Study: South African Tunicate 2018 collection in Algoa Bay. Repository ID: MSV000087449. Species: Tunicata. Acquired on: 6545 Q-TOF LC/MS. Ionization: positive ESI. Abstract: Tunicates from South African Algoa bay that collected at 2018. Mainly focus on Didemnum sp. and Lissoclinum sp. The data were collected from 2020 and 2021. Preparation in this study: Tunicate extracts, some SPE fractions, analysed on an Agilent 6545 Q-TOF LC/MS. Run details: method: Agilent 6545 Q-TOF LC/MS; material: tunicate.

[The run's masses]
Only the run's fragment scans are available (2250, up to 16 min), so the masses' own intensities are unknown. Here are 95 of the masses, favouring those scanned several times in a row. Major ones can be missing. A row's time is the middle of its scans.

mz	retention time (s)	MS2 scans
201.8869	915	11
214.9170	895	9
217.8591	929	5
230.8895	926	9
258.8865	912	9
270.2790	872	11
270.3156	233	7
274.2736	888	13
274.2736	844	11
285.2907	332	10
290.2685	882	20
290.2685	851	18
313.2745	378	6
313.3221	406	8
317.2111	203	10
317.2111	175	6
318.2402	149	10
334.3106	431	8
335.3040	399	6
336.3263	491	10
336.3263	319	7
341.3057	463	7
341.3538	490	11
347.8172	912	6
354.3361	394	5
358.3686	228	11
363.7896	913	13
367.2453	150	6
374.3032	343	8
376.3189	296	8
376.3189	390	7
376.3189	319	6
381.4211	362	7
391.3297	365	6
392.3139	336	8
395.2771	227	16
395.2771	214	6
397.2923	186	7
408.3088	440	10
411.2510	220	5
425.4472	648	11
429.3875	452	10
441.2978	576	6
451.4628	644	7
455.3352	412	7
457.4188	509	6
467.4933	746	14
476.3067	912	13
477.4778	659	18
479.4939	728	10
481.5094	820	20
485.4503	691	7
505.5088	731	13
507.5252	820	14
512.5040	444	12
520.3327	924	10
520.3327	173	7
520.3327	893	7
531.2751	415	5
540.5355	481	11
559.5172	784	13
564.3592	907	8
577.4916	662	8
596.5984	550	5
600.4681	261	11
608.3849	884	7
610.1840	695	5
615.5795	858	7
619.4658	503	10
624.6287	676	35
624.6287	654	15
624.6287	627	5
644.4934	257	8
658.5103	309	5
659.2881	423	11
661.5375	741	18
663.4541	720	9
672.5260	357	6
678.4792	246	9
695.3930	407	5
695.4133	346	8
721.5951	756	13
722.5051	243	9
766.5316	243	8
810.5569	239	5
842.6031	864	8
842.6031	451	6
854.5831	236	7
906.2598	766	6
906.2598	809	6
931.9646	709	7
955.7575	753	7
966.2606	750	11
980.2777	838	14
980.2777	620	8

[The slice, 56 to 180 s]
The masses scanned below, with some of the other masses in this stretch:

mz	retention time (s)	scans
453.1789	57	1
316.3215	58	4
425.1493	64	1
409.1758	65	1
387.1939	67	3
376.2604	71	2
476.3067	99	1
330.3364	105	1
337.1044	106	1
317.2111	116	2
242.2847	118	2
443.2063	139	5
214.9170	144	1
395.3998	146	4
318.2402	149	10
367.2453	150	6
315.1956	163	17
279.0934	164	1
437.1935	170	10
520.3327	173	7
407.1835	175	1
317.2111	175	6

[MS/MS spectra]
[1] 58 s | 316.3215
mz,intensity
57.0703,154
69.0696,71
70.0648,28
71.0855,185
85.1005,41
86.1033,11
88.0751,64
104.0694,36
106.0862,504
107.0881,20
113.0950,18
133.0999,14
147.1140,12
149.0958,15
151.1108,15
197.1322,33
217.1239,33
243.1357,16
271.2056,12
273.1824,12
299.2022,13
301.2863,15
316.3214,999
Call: The ion is C19H42NO2+. (p = 1.00).
Peak assignments:
316.3214 = C19H42NO2+ precursor
85.1005 = C6H13+
71.0855 = C5H11+
69.0696 = C5H9+
57.0703 = C4H9+

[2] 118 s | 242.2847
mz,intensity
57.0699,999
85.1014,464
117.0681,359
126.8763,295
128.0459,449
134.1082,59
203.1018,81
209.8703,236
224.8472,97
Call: The ion is C16H36N+. (p = 1.00). Class: Organonitrogen compounds.
Peak assignments:
85.1014 = C6H13+
57.0699 = C4H9+

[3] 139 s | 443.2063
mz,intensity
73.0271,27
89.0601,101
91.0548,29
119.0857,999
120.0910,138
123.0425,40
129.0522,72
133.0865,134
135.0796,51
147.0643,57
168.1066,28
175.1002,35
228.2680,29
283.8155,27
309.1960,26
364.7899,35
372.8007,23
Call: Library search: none. No confident formula. By mass alone: 133.0865 C6H13O3+, 119.0857 C9H11+, 89.0601 C4H9O2+.

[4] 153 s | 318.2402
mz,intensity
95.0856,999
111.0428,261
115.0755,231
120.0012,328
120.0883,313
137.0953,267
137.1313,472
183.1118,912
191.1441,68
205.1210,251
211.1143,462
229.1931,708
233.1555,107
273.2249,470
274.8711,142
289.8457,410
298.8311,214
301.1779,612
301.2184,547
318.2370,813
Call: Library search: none. No confident formula. By mass alone: 115.0755 C6H11O2+, 95.0856 C7H11+.

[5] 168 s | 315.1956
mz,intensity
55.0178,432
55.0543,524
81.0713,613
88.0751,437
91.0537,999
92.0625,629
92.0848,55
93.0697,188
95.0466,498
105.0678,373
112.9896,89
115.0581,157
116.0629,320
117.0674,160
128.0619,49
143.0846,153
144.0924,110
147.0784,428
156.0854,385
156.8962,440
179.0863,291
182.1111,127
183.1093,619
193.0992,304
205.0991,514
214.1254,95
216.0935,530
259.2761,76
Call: The ion is C20H27O3+. Some main peaks are unassigned, so the spectrum may be mixed.

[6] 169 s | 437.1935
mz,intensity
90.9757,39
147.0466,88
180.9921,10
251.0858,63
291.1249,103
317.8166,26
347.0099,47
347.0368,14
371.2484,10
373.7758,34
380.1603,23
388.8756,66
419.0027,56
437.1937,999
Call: Tentative composition C24H30NaO6+. This scan alone may not settle the call.

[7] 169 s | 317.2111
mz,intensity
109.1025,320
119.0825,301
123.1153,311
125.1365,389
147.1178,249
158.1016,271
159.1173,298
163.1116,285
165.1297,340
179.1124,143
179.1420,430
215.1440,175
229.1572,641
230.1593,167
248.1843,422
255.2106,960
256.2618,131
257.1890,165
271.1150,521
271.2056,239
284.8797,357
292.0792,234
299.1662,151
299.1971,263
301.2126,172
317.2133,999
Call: The ion is C20H29O3+.

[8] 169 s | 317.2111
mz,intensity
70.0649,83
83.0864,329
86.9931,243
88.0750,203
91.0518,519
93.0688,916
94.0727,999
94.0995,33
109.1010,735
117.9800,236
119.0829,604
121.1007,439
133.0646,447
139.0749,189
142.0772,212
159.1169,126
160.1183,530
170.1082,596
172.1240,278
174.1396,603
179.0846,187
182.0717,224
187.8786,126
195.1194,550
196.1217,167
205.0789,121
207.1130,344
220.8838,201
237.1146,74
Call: Tentative composition C20H29O3+. Some main peaks are unassigned, so the spectrum may be mixed.

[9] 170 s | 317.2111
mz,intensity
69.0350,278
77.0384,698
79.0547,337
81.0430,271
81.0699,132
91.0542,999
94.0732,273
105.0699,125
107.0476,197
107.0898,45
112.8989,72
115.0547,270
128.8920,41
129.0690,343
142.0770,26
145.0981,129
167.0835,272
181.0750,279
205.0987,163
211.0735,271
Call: Likely formula C20H28O3 ([M+H]+, ion C20H29O3+). (p = 0.78).
Chance of each structure:
15-deoxy-PGJ2, CCCCCC=CC=C1C(=O)C=CC1CC=CCCCC(=O)O as [M+H]+, p=0.11
Prostaglandin H2, CCCCCC(O)C=CC1C2CC(OO2)C1CC=CCCCC(=O)O as [M+H-2H2O]+, p=0.07
PGD2 (LMFA03010004), CCCCCC(O)C=CC1C(=O)CC(O)C1CC=CCCCC(=O)O as [M+H-2H2O]+, p=0.04
something else, p=0.78
Peak assignments:
115.0547 = C9H7+
105.0699 = C8H9+
91.0542 = C7H7+
81.0699 = C6H9+
79.0547 = C6H7+
77.0384 = C6H5+

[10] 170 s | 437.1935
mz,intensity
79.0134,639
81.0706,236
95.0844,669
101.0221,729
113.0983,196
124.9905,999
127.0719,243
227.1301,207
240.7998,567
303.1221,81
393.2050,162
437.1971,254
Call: Tentative composition C24H30NaO6+. This scan alone may not settle the call.

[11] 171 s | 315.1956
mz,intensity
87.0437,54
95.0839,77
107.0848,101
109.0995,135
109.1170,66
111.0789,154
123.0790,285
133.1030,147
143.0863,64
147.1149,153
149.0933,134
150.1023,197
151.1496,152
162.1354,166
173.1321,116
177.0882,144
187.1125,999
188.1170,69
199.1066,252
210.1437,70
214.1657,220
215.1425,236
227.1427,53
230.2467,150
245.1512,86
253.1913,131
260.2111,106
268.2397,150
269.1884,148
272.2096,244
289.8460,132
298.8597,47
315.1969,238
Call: Likely formula C20H26O3 ([M+H]+, ion C20H27O3+). Some main peaks are unassigned, so the spectrum may be mixed.

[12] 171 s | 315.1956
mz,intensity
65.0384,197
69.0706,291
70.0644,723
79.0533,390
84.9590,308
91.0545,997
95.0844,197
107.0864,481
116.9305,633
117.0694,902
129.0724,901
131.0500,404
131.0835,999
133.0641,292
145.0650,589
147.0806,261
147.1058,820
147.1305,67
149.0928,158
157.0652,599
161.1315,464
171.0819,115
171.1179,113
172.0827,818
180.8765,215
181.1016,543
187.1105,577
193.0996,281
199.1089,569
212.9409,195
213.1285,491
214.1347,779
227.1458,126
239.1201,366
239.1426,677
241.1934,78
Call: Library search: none. No confident formula. By mass alone: 171.1179 C13H15+, 117.0694 C9H9+, 107.0864 C8H11+, 91.0545 C7H7+, 70.0644 C4H8N+, 69.0706 C5H9+, 65.0384 C5H5+.

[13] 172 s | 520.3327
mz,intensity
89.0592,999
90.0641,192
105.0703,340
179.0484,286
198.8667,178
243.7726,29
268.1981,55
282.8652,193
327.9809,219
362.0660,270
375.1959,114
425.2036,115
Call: Likely undecaethylene glycol, OCCOCCOCCOCCOCCOCCOCCOCCOCCOCCOCCO (C22H46O12, [M+NH4]+). (p = 0.83).
Chance of each structure for C22H46O12 [M+NH4]+:
undecaethylene glycol, OCCOCCOCCOCCOCCOCCOCCOCCOCCOCCOCCO, p=0.83
something else, p=0.17
Peak assignments:
179.0484 = C13H7O+
105.0703 = C8H9+
89.0592 = C4H9O2+ (*CCOCCO)

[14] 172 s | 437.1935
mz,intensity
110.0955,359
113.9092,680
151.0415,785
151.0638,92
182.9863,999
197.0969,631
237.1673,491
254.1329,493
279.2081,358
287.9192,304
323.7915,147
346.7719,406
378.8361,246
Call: Tentative composition C24H30NaO6+. This scan alone may not settle the call. Some main peaks are unassigned, so the spectrum may be mixed.

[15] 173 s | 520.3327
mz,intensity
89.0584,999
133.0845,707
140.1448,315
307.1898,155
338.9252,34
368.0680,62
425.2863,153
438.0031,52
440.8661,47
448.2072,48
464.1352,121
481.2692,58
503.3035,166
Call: The ion is C22H50NO12+.

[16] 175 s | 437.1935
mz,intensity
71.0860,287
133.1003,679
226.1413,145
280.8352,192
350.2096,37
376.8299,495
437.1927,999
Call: Tentative composition C24H30NaO6+. This scan alone may not settle the call. (p = 0.81).
Chance of each structure for C24H30O6 [M+Na]+:
Eplerenone, COC(=O)C1CC2=CC(=O)CCC2(C)C23OC2CC2(C)C(CCC24CCC(=O)O4)C13, p=0.34
something else, p=0.66
Peak assignments:
437.1927 = C24H30NaO6+ precursor
133.1003 = C10H13+
71.0860 = C5H11+

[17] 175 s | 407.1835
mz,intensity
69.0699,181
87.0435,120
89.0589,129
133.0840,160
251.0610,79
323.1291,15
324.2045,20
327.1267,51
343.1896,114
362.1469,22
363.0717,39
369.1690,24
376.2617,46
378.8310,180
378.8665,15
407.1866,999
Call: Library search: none. No confident formula. By mass alone: 89.0589 C4H9O2+, 87.0435 C4H7O2+, 69.0699 C5H9+.

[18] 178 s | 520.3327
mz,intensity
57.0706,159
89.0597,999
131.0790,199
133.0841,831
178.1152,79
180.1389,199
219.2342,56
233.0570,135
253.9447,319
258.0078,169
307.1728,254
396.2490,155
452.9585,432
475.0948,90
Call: Likely undecaethylene glycol, OCCOCCOCCOCCOCCOCCOCCOCCOCCOCCOCCO (C22H46O12, [M+NH4]+). Some main peaks are unassigned, so the spectrum may be mixed.

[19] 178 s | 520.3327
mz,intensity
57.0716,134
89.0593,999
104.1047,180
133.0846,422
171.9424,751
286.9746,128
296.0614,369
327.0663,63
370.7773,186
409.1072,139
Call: Likely undecaethylene glycol, OCCOCCOCCOCCOCCOCCOCCOCCOCCOCCOCCO (C22H46O12, [M+NH4]+). Some main peaks are unassigned, so the spectrum may be mixed.

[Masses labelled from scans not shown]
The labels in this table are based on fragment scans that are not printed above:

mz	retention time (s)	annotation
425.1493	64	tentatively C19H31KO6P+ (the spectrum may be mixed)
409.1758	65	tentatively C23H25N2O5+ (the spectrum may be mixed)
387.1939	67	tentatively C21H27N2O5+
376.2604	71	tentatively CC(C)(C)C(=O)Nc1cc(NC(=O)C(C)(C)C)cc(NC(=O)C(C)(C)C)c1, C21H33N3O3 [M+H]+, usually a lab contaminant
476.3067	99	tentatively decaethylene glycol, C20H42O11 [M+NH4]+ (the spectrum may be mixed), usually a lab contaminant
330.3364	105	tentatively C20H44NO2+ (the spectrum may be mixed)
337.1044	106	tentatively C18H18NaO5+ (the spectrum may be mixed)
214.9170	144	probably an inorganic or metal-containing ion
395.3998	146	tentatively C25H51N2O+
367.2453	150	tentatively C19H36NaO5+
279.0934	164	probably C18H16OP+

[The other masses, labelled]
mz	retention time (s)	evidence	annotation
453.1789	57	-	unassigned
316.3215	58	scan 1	C19H42NO2+
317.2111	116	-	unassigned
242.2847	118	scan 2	C16H36N+
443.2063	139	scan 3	unassigned
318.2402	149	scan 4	unassigned
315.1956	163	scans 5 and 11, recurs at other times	probably C20H26O3 [M+H]+ (the spectrum may be mixed) (perhaps background, or a peak's tail)
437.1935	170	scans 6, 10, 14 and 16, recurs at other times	tentatively C24H30NaO6+ (perhaps background, or a peak's tail)
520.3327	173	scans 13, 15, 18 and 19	likely undecaethylene glycol, C22H46O12 [M+NH4]+, usually a lab contaminant
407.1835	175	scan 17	unassigned
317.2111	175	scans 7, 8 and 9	probably C20H28O3 [M+H]+